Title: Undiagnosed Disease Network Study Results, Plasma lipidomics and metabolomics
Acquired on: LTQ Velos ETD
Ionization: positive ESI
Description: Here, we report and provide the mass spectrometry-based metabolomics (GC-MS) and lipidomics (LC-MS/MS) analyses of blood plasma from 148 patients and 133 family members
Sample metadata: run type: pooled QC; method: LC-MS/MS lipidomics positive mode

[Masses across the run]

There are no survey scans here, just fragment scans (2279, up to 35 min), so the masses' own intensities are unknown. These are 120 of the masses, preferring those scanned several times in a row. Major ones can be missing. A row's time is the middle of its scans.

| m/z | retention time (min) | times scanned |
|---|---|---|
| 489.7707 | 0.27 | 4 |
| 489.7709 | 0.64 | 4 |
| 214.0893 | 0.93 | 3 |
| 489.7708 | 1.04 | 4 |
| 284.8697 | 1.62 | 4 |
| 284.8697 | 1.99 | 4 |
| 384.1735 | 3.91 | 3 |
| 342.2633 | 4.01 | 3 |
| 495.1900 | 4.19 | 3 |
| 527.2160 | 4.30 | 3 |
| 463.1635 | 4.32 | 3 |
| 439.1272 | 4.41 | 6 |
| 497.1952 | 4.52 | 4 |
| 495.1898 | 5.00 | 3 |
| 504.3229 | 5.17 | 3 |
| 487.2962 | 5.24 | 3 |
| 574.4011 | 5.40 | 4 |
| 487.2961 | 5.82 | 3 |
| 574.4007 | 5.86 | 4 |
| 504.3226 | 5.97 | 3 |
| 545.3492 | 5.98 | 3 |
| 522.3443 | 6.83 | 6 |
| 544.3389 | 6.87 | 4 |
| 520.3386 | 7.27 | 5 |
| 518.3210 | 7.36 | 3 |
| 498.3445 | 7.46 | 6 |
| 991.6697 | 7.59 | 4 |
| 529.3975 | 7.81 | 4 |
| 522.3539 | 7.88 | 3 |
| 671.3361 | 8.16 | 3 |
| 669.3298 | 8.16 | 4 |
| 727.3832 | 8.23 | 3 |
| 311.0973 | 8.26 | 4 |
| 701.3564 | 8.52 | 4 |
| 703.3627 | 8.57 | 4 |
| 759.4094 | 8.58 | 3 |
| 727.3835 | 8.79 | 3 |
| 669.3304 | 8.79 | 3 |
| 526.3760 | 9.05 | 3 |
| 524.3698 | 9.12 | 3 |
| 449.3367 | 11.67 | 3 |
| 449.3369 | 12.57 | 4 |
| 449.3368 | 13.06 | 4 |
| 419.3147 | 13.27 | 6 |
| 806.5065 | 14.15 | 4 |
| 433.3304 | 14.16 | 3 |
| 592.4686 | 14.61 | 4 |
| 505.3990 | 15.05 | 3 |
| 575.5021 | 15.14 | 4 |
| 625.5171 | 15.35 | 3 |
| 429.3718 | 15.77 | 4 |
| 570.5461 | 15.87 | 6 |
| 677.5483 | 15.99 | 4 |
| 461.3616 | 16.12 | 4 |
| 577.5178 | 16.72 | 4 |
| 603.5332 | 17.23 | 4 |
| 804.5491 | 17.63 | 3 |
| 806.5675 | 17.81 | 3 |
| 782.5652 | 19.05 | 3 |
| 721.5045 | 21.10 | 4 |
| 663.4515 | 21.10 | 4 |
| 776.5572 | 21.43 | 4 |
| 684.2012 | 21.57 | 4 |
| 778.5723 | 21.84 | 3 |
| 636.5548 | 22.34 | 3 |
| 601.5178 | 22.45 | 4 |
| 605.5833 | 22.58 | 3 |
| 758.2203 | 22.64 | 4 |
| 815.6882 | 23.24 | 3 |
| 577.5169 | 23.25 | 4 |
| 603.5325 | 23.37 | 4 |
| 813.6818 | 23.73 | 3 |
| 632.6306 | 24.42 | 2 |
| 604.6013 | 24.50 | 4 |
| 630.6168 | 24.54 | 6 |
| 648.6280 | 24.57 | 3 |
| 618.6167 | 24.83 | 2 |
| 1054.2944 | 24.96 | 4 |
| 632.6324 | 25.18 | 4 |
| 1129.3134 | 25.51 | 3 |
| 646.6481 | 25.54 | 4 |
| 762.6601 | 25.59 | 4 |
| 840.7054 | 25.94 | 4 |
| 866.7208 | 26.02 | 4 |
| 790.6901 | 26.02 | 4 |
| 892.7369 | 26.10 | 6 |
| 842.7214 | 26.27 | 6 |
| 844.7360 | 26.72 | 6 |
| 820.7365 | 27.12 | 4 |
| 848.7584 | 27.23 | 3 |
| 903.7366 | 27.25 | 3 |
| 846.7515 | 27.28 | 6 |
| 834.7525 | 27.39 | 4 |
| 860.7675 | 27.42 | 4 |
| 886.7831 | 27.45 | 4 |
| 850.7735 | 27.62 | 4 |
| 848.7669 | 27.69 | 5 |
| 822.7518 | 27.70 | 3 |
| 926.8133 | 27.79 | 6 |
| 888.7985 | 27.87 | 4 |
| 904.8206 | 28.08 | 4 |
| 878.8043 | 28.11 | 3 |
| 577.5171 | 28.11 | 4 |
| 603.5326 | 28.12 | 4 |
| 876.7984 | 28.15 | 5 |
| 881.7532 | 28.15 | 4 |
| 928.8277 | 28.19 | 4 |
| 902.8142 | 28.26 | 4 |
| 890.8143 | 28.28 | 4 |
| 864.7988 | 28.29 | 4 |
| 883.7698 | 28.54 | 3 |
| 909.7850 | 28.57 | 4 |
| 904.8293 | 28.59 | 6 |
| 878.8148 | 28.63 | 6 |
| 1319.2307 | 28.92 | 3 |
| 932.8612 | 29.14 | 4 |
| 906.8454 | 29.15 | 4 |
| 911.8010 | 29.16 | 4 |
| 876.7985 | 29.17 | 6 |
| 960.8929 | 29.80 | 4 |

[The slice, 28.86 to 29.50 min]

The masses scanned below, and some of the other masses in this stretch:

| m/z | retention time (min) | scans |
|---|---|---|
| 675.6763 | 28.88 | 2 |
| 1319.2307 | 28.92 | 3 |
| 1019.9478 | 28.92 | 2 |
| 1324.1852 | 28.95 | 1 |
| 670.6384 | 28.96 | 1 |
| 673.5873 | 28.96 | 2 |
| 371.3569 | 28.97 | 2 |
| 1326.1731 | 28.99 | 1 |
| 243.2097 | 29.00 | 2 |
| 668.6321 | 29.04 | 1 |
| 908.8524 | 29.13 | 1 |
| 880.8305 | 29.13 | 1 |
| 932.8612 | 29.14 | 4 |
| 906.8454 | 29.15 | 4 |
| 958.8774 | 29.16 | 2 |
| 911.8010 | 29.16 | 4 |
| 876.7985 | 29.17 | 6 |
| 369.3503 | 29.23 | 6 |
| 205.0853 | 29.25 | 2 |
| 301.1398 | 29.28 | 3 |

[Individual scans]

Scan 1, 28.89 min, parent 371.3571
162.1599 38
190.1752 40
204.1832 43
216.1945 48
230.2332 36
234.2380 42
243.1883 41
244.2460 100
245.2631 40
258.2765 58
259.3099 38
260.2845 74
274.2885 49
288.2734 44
Ion formula probably C27H45+. What was isolated is the M+2 isotope of that ion.

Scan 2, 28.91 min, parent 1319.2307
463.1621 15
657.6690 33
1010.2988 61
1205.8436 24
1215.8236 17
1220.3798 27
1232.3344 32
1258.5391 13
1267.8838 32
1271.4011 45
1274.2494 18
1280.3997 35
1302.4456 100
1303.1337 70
The ion is C90H160NO4+. Another ion of the same compound would help confirm this. Some main peaks are unassigned, so the spectrum may be mixed.

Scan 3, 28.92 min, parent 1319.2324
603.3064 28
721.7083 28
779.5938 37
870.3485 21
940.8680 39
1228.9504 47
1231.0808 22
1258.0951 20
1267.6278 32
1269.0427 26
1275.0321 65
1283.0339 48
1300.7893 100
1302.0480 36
The ion is C90H160NO4+. Another ion of the same compound would help confirm this. Some main peaks are unassigned, so the spectrum may be mixed.

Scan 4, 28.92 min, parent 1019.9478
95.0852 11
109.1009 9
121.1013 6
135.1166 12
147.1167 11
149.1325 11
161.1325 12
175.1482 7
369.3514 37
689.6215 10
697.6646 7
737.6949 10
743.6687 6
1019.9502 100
Ion C72H123O2+, likely [M+H]+ of C72H122O2; structure open. This scan alone may not settle the call.
Peaks: 95.0852 C7H11+; 109.1009 C8H13+; 121.1013 C9H13+; 135.1166 C10H15+; 147.1167 C11H15+; 149.1325 C11H17+; 161.1325 C12H17+; 175.1482 C13H19+; 369.3514 C27H45+; 689.6215 C48H81O2+; 697.6646 C51H85+; 737.6949 C54H89+; 743.6687 C52H87O2+; 1019.9502 precursor
Structure candidates for C72H122O2 [M+H]+, most likely first: CC(C)CCCC(C)C1CCC2C3CC=C4CC(CCCCCCCCC=CCCCCCCCC(=O)OC5CCC6(C)C(=CCC7C6CCC6(C)C(C(C)CCCC(C)C)CCC76)C5)CCC4(C)C3CCC12C, p=0.25; something else, p=0.75

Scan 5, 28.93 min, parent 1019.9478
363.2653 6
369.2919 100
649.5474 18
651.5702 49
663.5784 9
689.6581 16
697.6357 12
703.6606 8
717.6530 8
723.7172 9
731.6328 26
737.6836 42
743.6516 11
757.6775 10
Ion formula probably C72H123O2+. This scan alone may not settle the call. Some main peaks are unassigned, so the spectrum may be mixed.

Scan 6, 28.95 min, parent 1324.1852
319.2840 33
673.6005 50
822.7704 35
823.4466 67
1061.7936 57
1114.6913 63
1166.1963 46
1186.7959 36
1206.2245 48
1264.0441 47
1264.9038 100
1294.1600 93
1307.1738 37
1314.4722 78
Ion formula probably C90H156NaO4+. Another ion of the same compound would help confirm this.

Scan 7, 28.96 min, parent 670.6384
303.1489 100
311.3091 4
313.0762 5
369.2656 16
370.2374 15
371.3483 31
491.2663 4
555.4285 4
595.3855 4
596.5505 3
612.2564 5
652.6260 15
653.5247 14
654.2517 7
Ion formula probably C45H82NO2+. What was isolated is the M+2 isotope of that ion.

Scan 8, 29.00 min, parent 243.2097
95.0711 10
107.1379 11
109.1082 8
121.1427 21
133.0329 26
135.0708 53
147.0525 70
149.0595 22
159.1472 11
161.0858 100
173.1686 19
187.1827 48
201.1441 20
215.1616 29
The ion is C18H27+. This scan alone may not settle the call. Some main peaks are unassigned, so the spectrum may be mixed.

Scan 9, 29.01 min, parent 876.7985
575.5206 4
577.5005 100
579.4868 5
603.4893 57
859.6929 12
The ion is C55H106NO6+. This scan alone may not settle the call. Some main peaks are unassigned, so the spectrum may be mixed.

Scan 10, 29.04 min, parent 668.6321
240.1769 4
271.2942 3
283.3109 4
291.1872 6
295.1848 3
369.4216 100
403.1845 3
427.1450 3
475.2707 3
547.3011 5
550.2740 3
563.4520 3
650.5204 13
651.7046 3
The ion is C45H82NO2+. This scan alone may not settle the call. Some main peaks are unassigned, so the spectrum may be mixed.

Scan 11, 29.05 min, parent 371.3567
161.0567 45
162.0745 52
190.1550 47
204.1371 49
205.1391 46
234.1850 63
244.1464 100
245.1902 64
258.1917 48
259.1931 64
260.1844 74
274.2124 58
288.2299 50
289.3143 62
Ion formula probably C27H45+. What was isolated is the M+2 isotope of that ion.

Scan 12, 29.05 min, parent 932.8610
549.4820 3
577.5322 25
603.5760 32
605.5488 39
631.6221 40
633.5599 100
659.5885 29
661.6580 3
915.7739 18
Ion formula probably C59H114NO6+.

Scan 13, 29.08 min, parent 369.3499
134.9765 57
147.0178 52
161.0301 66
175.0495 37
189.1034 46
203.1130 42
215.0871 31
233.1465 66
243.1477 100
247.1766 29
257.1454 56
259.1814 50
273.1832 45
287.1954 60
The ion is C27H45+. This scan alone may not settle the call. Some main peaks are unassigned, so the spectrum may be mixed.

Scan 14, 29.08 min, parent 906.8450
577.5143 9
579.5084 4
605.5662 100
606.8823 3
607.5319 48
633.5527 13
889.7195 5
Ion formula probably C57H112NO6+. This scan alone may not settle the call.

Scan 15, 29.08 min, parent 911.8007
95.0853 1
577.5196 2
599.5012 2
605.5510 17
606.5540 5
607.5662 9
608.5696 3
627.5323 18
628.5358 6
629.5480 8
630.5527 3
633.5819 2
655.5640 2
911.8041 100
Ion C57H108NaO6+, likely [M+Na]+ of C57H108O6; structure open. Class: Glycerolipids.
Peaks: 95.0853 C7H11+; 577.5196 C37H69O4+; 599.5012 C37H68NaO4+; 605.5510 C39H73O4+; 607.5662 C39H75O4+; 627.5323 C39H72NaO4+; 633.5819 C41H77O4+; 655.5640 C41H76NaO4+; 911.8041 precursor

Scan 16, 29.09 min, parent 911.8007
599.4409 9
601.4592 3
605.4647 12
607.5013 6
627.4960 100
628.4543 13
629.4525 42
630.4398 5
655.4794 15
Ion C57H108NaO6+, likely [M+Na]+ of C57H108O6; structure open. Class: Glycerolipids. This scan alone may not settle the call.
Peaks: 627.4960 C38H68NaO5+

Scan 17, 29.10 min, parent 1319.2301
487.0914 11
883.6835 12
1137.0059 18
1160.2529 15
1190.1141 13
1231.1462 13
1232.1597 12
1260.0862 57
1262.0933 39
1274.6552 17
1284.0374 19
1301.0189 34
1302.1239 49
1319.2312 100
Ion formula probably C90H160NO4+. Another ion of the same compound would help confirm this. Some main peaks are unassigned, so the spectrum may be mixed.

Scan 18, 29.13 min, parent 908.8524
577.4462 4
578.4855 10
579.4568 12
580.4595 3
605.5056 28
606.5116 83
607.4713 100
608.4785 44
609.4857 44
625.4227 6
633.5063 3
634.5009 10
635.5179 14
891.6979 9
Ion formula probably C57H112NO6+. What was isolated is the M+2 isotope of that ion.

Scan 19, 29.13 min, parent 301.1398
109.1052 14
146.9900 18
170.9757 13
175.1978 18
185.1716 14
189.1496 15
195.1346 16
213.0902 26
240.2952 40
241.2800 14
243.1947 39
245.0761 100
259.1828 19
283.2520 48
Ion formula probably C16H22NaO4+.

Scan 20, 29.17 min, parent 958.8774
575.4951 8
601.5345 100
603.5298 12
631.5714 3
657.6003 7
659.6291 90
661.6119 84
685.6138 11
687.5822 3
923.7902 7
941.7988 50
The ion is C61H116NO6+.

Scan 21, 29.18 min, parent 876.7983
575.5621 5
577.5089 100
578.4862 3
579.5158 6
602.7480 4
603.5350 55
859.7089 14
The ion is C55H106NO6+. This scan alone may not settle the call.

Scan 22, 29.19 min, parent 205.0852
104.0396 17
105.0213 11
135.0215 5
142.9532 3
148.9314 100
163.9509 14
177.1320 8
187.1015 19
The ion is C12H13O3+. This scan alone may not settle the call. Some main peaks are unassigned, so the spectrum may be mixed.

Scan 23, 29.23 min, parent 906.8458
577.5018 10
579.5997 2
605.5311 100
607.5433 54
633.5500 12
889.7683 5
Comes out with scan 15, and together they fit one molecule, C57H108O6, as [M+Na]+ there and [M+NH4]+ here. So this ion is probably C57H112NO6+.

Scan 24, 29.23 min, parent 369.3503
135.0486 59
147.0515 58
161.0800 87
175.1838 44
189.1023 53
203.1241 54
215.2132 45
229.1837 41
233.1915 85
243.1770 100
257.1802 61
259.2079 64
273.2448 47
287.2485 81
Ion formula probably C27H45+. This scan alone may not settle the call. Some main peaks are unassigned, so the spectrum may be mixed.

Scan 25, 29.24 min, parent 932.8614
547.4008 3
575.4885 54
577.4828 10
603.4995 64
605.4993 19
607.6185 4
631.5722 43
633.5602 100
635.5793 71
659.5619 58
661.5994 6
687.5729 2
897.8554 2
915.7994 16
The ion is C59H114NO6+. This scan alone may not settle the call. Some main peaks are unassigned, so the spectrum may be mixed.

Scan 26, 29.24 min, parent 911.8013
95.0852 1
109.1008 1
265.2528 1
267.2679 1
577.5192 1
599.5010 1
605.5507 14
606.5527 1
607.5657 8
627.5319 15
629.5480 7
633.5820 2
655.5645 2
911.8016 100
Ion C57H108NaO6+, likely [M+Na]+ of C57H108O6; structure open. Class: Glycerolipids.
Peaks: 95.0852 C7H11+; 109.1008 C8H13+; 265.2528 C18H33O+; 267.2679 C18H35O+; 577.5192 C37H69O4+; 599.5010 C37H68NaO4+; 605.5507 C39H73O4+; 627.5319 C39H72NaO4+; 633.5820 C41H77O4+; 655.5645 C41H76NaO4+; 911.8016 precursor

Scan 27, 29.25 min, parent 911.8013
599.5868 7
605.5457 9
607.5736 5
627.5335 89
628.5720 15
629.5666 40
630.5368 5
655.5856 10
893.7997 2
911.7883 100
Ion C57H108NaO6+, likely [M+Na]+ of C57H108O6; structure open. Class: Glycerolipids. This scan alone may not settle the call.
Peaks: 605.5457 C37H74NaO4+; 627.5335 C39H72NaO4+; 655.5856 C40H79O6+

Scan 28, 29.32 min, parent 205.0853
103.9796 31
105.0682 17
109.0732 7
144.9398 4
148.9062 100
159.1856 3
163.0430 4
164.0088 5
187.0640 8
Ion formula probably C12H13O3+. This scan alone may not settle the call. Some main peaks are unassigned, so the spectrum may be mixed.

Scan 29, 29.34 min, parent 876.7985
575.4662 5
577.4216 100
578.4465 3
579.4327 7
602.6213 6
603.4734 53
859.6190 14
The ion is C55H106NO6+. This scan alone may not settle the call. Some main peaks are unassigned, so the spectrum may be mixed.

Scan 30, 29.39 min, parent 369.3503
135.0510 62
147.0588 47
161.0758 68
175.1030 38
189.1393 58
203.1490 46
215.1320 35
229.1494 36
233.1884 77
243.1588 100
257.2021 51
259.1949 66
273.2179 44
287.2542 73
The ion is C27H45+. This scan alone may not settle the call. Some main peaks are unassigned, so the spectrum may be mixed.

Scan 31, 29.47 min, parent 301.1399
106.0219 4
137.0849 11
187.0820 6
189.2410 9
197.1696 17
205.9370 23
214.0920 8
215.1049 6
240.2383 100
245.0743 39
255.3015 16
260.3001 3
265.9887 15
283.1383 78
Ion formula probably C16H22NaO4+. This scan alone may not settle the call.

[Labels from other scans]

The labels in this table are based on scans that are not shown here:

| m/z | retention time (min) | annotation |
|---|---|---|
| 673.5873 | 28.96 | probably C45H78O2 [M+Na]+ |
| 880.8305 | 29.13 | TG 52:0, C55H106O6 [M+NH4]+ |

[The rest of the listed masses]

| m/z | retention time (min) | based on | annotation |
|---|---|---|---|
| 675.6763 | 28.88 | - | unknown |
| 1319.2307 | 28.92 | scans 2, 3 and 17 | probably C90H160NO4+ (the spectrum may be mixed) |
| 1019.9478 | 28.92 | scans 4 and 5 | probably C72H122O2 [M+H]+ |
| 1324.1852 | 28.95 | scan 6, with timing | probably [2M+Na]+ of the molecule that gives 673.5873 (C45H78O2) |
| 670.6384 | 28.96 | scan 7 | perhaps an isotope peak of C45H82NO2+ |
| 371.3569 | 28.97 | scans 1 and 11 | perhaps an isotope peak of C27H45+ |
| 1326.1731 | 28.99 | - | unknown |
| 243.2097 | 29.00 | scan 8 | probably C18H27+ (the spectrum may be mixed) |
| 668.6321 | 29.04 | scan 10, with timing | probably [M+NH4]+ of the molecule that gives 673.5873 (C45H78O2) |
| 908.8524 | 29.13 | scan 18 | perhaps an isotope peak of C57H112NO6+ |
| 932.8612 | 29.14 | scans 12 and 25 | tentatively C59H114NO6+ |
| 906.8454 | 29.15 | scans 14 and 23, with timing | probably [M+NH4]+ of the molecule that gives 911.8010 (C57H108O6) |
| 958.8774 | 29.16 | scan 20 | probably C61H116NO6+ |
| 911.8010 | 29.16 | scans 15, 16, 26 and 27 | probably C57H108O6 [M+Na]+ |
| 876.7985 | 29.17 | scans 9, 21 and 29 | probably C55H106NO6+ (the spectrum may be mixed) |
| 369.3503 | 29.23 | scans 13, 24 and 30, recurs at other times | probably C27H45+ (the spectrum may be mixed) (perhaps background, or a peak's tail) |
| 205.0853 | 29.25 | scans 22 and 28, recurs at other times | probably C12H13O3+ (the spectrum may be mixed) (perhaps background, or a peak's tail) |
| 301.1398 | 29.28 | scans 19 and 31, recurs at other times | tentatively C16H22NaO4+ (perhaps background, or a peak's tail) |

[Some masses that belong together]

- At 28.96 min, 3 masses probably come from one molecule, C45H78O2: 673.5873 [M+Na]+, 668.6321 [M+NH4]+ and 1324.1852 [2M+Na]+.
- At 29.16 min, 2 masses probably come from one molecule, C57H108O6: 911.8010 [M+Na]+ and 906.8454 [M+NH4]+.